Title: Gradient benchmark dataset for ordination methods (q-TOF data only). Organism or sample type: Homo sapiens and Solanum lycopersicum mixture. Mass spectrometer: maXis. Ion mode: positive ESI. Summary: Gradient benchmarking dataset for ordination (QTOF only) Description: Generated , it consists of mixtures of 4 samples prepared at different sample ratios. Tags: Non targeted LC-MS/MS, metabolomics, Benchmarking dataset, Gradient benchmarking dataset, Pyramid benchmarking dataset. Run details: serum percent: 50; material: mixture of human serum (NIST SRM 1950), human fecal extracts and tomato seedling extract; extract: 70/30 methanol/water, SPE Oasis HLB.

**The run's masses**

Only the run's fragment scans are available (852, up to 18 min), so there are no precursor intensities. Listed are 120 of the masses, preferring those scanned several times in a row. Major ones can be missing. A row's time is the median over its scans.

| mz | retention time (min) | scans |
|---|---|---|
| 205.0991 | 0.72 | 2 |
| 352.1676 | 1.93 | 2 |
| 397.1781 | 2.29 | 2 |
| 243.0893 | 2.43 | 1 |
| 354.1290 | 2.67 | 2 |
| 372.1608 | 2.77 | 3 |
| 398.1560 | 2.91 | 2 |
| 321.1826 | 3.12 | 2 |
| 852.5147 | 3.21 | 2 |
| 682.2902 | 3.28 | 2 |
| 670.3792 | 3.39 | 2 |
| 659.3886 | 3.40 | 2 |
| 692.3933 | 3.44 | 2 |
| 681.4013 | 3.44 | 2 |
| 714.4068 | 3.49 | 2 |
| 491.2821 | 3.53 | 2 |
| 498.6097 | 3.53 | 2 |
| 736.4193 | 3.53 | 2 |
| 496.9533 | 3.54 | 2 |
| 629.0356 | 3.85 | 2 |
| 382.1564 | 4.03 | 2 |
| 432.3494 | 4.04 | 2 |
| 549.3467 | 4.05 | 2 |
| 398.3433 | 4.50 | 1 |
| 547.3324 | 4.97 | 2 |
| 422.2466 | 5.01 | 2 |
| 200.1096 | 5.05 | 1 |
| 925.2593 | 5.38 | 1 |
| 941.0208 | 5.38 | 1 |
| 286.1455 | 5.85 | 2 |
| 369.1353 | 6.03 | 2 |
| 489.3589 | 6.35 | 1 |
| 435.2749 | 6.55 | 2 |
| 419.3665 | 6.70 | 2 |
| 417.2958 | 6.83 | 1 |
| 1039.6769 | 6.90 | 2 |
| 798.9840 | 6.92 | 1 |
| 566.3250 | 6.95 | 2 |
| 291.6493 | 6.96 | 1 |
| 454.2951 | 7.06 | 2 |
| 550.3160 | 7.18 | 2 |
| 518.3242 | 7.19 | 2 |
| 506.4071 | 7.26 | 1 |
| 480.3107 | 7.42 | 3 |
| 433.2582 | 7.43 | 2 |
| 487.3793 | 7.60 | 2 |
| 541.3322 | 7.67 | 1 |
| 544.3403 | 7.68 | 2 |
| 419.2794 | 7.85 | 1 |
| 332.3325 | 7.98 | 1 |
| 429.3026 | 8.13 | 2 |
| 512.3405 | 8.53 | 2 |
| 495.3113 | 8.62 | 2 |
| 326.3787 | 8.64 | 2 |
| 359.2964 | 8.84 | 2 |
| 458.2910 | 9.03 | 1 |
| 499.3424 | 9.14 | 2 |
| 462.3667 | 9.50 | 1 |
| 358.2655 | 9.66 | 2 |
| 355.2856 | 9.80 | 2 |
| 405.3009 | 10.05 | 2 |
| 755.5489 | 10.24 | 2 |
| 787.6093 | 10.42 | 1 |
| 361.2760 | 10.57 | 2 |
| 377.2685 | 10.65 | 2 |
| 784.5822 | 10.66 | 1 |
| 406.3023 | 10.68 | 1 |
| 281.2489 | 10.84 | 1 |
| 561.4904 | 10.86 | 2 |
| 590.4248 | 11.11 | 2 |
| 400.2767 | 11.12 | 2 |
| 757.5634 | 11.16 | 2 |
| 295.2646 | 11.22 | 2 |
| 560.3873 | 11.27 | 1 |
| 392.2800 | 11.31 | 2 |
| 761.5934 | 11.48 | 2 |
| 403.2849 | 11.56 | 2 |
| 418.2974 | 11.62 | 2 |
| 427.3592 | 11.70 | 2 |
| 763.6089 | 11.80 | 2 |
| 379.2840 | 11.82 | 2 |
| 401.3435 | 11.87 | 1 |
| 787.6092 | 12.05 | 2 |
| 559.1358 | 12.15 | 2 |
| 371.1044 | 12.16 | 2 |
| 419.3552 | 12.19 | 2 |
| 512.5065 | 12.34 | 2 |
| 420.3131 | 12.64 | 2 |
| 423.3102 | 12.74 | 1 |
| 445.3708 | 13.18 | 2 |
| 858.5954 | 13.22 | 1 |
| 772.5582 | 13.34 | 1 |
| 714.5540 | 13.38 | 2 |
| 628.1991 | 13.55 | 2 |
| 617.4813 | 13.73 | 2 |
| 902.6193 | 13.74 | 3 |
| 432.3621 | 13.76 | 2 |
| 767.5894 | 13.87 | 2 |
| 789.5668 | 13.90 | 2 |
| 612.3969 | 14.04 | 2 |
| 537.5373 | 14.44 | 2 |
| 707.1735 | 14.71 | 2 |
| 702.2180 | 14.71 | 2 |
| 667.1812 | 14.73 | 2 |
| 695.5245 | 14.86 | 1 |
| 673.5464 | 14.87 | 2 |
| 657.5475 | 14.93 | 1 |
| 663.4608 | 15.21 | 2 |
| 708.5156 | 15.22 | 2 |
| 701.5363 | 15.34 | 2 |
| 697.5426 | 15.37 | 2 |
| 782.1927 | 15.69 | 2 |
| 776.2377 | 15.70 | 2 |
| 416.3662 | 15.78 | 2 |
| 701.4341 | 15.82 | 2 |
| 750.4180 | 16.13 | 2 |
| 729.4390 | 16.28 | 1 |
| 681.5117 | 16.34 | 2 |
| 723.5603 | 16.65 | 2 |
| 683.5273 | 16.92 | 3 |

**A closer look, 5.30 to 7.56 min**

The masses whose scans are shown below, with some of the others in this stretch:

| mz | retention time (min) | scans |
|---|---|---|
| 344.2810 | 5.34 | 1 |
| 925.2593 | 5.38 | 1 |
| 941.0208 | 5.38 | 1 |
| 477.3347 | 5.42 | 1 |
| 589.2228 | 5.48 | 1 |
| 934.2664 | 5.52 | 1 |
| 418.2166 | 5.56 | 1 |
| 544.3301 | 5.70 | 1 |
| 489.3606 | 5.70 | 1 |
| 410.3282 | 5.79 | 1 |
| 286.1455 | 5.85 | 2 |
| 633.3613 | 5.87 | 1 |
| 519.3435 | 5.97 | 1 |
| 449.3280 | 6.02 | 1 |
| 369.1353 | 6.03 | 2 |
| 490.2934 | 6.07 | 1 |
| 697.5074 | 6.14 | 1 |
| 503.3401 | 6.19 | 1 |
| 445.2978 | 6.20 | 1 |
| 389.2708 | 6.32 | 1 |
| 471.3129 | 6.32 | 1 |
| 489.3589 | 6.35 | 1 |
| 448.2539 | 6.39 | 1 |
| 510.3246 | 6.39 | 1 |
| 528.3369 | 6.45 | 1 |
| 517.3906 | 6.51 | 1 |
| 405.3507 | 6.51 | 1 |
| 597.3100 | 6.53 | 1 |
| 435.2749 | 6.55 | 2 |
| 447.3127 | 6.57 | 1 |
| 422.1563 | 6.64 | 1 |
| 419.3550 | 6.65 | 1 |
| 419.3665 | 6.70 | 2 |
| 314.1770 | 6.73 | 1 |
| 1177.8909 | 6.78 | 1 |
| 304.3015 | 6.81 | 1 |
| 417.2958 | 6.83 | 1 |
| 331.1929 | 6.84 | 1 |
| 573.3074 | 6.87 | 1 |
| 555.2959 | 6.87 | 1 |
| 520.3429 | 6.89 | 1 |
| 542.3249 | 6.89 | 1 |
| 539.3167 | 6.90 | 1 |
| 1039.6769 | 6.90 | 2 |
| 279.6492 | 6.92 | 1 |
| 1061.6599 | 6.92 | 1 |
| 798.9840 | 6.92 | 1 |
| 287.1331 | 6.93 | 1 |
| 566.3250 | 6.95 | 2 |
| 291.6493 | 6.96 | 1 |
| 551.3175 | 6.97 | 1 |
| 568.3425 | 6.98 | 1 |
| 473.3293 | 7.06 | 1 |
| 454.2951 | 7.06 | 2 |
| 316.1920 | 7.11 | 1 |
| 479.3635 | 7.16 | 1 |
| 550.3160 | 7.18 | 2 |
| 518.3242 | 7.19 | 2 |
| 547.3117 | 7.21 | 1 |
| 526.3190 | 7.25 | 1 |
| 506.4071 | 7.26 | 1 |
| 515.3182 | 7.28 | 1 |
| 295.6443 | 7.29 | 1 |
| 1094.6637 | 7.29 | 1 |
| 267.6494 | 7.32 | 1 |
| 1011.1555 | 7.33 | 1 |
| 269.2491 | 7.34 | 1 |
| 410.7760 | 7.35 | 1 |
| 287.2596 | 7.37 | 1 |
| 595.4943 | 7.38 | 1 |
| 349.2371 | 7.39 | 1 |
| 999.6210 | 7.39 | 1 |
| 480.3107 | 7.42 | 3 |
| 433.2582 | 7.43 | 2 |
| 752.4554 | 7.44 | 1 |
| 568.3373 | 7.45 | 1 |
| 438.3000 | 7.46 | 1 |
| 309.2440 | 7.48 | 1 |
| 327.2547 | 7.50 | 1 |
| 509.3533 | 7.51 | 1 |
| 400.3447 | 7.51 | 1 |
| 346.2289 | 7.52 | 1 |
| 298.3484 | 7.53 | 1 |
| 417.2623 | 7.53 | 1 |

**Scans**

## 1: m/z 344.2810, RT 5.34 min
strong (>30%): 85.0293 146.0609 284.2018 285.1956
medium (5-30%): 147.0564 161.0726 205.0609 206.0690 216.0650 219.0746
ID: Tentative composition C19H38NO4+.

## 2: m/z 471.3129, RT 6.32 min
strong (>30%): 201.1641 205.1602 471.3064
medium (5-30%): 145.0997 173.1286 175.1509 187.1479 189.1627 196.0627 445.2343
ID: No annotation.

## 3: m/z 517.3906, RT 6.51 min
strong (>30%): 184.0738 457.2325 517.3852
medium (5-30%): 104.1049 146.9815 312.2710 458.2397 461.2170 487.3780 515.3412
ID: Neutral losses: CH2O to 487.3780.

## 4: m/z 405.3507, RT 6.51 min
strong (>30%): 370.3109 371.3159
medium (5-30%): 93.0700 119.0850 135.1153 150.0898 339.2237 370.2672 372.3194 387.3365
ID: Assigned product ions: 387.3365 C25H43N2O+, 370.3109 C25H40NO+, 93.0700 C7H9+. Tentative composition C25H45N2O2+. Confidence 0.80.
Chance of each structure for C25H41NO2 [M+NH4]+:
  CCC1C(O)C2C3CCC(C(C)CC#N)C3(C)CCC2C2(C)CCC(O)CC12 (5%)
  CNC(=O)CCC(C)C1CCC2C3CC=C4CC(O)CCC4(C)C3CCC12C (4%)
  something else (91%)

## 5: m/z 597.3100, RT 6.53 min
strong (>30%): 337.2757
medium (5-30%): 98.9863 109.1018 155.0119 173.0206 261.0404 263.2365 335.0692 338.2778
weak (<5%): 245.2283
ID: Fragment formulas: 337.2757 C21H37O3+, 263.2365 C18H31O+. Tentatively the lipid LPI 18:2 (C27H49O12P, [M+H]+). Confidence 0.59.

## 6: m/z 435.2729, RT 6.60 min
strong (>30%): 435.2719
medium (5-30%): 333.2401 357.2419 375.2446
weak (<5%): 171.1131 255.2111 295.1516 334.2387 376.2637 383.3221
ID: Tentative composition C23H40NaO6+. A better scan would help confirm this.

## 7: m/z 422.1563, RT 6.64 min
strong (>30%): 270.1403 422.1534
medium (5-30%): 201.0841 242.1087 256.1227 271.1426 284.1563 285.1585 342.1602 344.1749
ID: Fragments: 344.1749 C19H23FN3O2+, 342.1602 C19H21FN3O2+, 284.1563 C17H19FN3+, 270.1403 C16H17FN3+. Tentatively CC(C)c1nc(N(C)S(C)(=O)=O)nc(-c2ccc(F)cc2)c1C=CC1OCCO1 or a related isomer (C20H24FN3O4S, [M+H]+). Confidence 0.52.

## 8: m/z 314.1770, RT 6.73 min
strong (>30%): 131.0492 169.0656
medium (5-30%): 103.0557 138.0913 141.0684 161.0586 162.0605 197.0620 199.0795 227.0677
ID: The ion is C19H24NO3+. Confidence 0.98. Likely class: Benzodioxoles. A better scan would help confirm this.

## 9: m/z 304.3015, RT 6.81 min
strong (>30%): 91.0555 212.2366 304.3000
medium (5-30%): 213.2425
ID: Likely Benzododecinium, CCCCCCCCCCCC[N+](C)(C)Cc1ccccc1 or a close isomer (C21H38N, [M]+). Confidence 0.89. Likely class: Benzene and substituted derivatives. A better scan would help confirm this.

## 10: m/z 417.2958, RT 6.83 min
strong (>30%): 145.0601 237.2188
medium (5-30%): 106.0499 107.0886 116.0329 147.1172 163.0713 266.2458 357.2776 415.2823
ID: Low-mass fragments fit 147.1172 C11H15+, 145.0601 C5H9N2O3+, 106.0499 C3H8NO3+.

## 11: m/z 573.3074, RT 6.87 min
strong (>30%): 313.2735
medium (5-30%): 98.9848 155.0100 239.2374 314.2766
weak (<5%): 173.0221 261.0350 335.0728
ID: Likely the lipid LPI 16:0 (C25H49O12P, [M+H]+). Confidence 0.90.

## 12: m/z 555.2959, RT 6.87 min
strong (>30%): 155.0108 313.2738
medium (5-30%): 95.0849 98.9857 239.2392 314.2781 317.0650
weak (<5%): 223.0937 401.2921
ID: Fragments: 317.0650 C9H18O10P+, 313.2738 C19H37O3+, 155.0108 C3H8O5P+, 95.0849 C7H11+. Likely the lipid LPI 16:0 (C25H49O12P, [M+H-H2O]+). Confidence 0.73.

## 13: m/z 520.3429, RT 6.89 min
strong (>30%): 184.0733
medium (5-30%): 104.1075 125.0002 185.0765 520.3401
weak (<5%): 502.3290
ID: Assigned ions: 184.0733 C5H15NO4P+, 125.0002 C2H6O4P+, 104.1075 C5H14NO+. Lipid: LPC 18:2 (C26H50NO7P, [M+H]+).

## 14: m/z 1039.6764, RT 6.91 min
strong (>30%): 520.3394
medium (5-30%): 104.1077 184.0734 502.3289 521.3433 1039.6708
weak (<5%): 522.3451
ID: Elutes with scan 13, and together they fit one molecule, C26H50NO7P, as [M+H]+ there and [2M+H]+ here. The ion is then C52H101N2O14P2+.

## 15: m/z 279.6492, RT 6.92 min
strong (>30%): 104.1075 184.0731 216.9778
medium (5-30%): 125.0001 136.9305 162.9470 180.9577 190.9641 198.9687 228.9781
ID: Unknown.

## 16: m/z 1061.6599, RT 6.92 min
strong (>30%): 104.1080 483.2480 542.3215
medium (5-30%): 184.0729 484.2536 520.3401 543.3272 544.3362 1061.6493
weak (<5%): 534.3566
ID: Comes out with scan 13, and the two masses fit one molecule, C26H50NO7P, as [M+H]+ there and [2M+Na]+ here. That would make the ion C52H100N2NaO14P2+.

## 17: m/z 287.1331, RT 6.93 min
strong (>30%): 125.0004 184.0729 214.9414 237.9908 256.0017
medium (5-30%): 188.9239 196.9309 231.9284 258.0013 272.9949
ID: Unassigned.

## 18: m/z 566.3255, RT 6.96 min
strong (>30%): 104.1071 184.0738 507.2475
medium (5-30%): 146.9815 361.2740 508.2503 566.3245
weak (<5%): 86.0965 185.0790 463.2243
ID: Fragments: 507.2475 C25H41NaO7P+, 146.9815 C2H5NaO4P+, 104.1071 C5H14NO+, 86.0965 C5H12N+. Tentatively the lipid LPC 20:4 (C28H50NO7P, [M+Na]+). Confidence 0.57.

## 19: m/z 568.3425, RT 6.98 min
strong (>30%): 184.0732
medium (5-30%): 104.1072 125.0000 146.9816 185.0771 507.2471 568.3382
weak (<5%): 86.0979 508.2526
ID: Fragment formulas: 184.0732 C5H15NO4P+, 104.1072 C5H14NO+. Tentatively the lipid LPC 22:6 (C30H50NO7P, [M+H]+). Confidence 0.64.

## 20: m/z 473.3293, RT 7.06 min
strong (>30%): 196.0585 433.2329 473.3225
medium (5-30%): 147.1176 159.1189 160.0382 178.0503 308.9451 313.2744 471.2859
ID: Fragment formulas: 313.2744 C19H37O3+, 147.1176 C11H15+. Tentative composition C29H45O5+.

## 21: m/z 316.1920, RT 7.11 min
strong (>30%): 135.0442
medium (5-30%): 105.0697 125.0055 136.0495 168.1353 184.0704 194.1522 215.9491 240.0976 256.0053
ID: Peaks explained: 135.0442 C8H7O2+, 105.0697 C8H9+. Tentative composition C19H26NO3+. Confidence 0.84.

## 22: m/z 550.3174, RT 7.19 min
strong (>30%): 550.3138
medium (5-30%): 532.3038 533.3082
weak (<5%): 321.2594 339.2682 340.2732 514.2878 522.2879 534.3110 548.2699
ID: Assigned ions: 532.3038 C31H43NNaO5+, 321.2594 C24H33+. Tentative composition C31H45NNaO6+. Confidence 0.54.

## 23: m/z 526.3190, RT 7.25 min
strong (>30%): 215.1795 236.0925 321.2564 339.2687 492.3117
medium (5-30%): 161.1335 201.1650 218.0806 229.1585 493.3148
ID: Ranked ion formulas (unconfirmed): C24H49NO9P+ 0.14. Low-mass fragments fit 161.1335 C12H17+.

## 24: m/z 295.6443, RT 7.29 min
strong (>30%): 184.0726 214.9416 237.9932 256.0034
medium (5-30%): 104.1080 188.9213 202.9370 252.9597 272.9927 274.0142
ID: Unassigned.

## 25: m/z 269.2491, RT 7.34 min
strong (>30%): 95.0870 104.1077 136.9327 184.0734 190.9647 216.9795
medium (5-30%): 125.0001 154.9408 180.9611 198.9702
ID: Unassigned.

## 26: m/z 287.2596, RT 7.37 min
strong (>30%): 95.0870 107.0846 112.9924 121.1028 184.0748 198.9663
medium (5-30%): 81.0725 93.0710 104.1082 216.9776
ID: Unknown.

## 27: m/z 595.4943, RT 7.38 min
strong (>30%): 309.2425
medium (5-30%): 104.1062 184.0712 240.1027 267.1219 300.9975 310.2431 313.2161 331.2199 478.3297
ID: Low-mass fragments fit 104.1062 C5H14NO+. Possible markers: 104.1062 (choline).

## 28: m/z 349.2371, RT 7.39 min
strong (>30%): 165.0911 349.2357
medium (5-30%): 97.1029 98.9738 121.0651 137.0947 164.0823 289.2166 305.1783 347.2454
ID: [M+H]+ of C21H32O4; best candidate, uncertain: 7'-Carboxy-alpha-chromanol, Cc1c(C)c2c(c(C)c1O)CCC(C)(CCCC(C)CCC(=O)O)O2. A better scan would help confirm this. Confidence 0.54.
Chance of each structure for C21H32O4 [M+H]+:
  7'-Carboxy-alpha-chromanol, Cc1c(C)c2c(c(C)c1O)CCC(C)(CCCC(C)CCC(=O)O)O2 (54%)
  something else (46%)

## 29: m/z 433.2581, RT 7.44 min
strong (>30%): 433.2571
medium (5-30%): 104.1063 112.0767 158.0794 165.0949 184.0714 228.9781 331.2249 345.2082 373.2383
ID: Low-mass fragments fit 112.0767 C6H10NO+, 104.1063 C5H14NO+. Possible markers: 104.1063 (choline).

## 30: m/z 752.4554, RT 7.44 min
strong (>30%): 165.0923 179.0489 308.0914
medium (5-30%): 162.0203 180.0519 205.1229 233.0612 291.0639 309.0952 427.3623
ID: Fragment formulas: 427.3623 C26H51O2S+, 205.1229 C13H17O2+. Ion C39H66N3O9S+, likely [M+H]+ of C39H65N3O9S; structure open. Confidence 0.81.

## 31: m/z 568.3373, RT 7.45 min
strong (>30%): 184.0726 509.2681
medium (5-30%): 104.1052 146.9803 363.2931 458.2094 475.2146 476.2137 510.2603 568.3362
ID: Tentative composition C28H52NNaO7P+. A better scan would help confirm this. Confidence 0.71.

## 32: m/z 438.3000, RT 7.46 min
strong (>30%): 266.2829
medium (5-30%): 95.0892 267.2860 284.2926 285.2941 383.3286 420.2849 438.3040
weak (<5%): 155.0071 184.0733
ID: Tentatively the lipid LPE O-16:1 (C21H44NO6P, [M+H]+). A better scan would help confirm this. Confidence 0.53.

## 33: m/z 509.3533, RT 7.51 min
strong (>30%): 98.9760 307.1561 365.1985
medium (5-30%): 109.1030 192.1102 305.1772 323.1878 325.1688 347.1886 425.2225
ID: Unassigned.

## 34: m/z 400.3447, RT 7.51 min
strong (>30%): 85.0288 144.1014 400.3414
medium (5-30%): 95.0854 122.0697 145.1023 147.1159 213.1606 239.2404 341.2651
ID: The ion is C23H46NO4+. Confidence 0.97. Likely class: Fatty Acyls. A better scan would help confirm this.

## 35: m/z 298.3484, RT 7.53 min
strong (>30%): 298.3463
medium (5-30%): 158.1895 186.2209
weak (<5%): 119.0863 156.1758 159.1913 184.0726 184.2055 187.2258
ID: Tentatively Octyl-decyl-dimethylammonium, CCCCCCCCCC[N+](C)(C)CCCCCCCC or a related isomer (C20H44N, [M]+). Confidence 0.51. Likely class: Organonitrogen compounds.
Chance of each structure for C20H44N [M]+:
  Octyl-decyl-dimethylammonium, CCCCCCCCCC[N+](C)(C)CCCCCCCC (43%)
  something else (57%)

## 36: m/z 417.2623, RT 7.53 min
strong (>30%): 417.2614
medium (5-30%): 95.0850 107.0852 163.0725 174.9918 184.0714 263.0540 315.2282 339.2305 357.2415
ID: Tentative composition C23H38NaO5+. A better scan would help confirm this. Confidence 0.86.

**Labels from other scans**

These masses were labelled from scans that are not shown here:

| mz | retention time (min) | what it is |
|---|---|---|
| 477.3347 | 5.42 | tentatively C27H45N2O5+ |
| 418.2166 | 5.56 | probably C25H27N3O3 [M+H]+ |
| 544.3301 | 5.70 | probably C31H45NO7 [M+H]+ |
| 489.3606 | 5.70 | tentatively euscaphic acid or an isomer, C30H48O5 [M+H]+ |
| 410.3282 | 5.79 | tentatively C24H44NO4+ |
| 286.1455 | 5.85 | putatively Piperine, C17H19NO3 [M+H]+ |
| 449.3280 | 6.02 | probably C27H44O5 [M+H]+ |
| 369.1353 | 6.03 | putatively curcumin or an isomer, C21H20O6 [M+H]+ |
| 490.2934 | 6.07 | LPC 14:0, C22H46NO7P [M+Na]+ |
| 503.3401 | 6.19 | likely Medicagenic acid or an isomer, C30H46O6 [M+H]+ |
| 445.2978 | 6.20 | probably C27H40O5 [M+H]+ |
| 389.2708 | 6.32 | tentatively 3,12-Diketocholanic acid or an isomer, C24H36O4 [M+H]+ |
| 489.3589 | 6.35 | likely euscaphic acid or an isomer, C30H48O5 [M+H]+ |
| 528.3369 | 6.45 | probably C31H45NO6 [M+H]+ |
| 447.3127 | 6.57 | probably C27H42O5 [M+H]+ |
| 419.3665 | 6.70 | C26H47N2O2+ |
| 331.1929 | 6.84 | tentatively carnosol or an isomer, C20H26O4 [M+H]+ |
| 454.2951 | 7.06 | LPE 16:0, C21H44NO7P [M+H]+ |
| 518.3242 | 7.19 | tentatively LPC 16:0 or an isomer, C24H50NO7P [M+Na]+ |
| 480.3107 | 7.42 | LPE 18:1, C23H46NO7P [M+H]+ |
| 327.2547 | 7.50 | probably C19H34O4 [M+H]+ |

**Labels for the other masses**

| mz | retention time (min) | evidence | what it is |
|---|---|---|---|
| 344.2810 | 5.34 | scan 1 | tentatively C19H38NO4+ |
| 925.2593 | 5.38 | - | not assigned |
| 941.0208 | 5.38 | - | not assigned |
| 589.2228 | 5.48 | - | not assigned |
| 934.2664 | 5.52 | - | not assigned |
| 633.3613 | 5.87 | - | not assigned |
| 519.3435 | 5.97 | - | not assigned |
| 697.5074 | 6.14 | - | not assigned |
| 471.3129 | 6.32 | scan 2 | not assigned |
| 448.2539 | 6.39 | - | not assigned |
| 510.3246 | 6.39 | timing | probably [M+H-H2O]+ of the molecule that gives 528.3369 (C31H45NO6) |
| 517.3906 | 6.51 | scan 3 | not assigned |
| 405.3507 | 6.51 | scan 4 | tentatively C25H45N2O2+ |
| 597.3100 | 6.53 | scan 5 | tentatively LPI 18:2, C27H49O12P [M+H]+ |
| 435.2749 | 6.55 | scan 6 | tentatively C23H40NaO6+ |
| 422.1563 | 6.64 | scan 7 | tentatively CC(C)c1nc(N(C)S(C)(=O)=O)nc(-c2ccc(F)cc2)c1C=CC1OCCO1 or an isomer, C20H24FN3O4S [M+H]+ |
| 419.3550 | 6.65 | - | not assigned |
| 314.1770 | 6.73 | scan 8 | probably C19H24NO3+ |
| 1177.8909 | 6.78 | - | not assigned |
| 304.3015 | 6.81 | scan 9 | likely Benzododecinium or an isomer, C21H38N [M]+, usually a lab contaminant |
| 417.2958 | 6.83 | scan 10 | not assigned |
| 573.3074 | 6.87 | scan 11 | likely LPI 16:0, C25H49O12P [M+H]+ |
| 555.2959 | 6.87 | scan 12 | likely LPI 16:0, C25H49O12P [M+H-H2O]+ |
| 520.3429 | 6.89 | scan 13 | LPC 18:2, C26H50NO7P [M+H]+ |
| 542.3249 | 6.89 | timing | probably [M+Na]+ of the molecule that gives 520.3429 (LPC 18:2) |
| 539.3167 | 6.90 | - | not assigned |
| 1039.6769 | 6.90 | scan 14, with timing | probably [2M+H]+ of the molecule that gives 520.3429 (LPC 18:2) |
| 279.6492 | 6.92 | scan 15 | not assigned |
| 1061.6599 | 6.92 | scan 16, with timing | probably [2M+Na]+ of the molecule that gives 520.3429 (LPC 18:2) |
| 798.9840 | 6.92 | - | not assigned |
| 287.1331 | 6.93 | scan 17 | not assigned |
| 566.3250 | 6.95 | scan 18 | tentatively LPC 20:4, C28H50NO7P [M+Na]+ |
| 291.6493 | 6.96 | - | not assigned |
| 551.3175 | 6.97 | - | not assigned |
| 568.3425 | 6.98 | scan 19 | tentatively LPC 22:6, C30H50NO7P [M+H]+ |
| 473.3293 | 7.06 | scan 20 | tentatively C29H45O5+ |
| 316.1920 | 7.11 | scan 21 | tentatively C19H26NO3+ |
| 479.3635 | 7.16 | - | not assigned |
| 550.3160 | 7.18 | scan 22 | tentatively C31H45NNaO6+ |
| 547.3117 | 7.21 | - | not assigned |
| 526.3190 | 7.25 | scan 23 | not assigned |
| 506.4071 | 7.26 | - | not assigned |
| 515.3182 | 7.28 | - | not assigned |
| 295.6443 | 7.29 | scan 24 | not assigned |
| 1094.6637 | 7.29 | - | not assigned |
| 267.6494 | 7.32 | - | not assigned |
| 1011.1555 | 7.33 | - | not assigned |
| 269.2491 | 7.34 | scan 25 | not assigned |
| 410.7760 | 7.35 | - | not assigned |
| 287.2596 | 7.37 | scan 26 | not assigned |
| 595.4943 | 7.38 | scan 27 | not assigned |
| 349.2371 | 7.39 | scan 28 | tentatively 7'-Carboxy-alpha-chromanol, C21H32O4 [M+H]+ |
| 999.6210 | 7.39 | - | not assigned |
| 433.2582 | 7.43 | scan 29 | not assigned |
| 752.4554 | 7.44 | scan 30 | probably C39H65N3O9S [M+H]+ |
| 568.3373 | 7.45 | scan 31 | tentatively C28H52NNaO7P+ |
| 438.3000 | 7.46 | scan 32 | tentatively LPE O-16:1, C21H44NO6P [M+H]+ |
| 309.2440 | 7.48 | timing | probably [M+H-H2O]+ of the molecule that gives 327.2547 (C19H34O4) |
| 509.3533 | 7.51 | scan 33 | not assigned |
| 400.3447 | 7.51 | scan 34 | probably C23H46NO4+ |
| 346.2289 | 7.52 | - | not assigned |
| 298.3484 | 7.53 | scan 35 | tentatively Octyl-decyl-dimethylammonium or an isomer, C20H44N [M]+, usually a lab contaminant |
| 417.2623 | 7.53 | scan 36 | tentatively C23H38NaO5+ |

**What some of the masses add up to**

- At 6.45 min, 2 masses probably come from one molecule, C31H45NO6: 528.3369 [M+H]+ and 510.3246 [M+H-H2O]+.
- At 6.89 min, 4 masses probably come from one molecule, LPC 18:2 (C26H50NO7P): 520.3429 [M+H]+, 542.3249 [M+Na]+, 1039.6769 [2M+H]+ and 1061.6599 [2M+Na]+.
- At 7.50 min, 2 masses probably come from one molecule, C19H34O4: 327.2547 [M+H]+ and 309.2440 [M+H-H2O]+.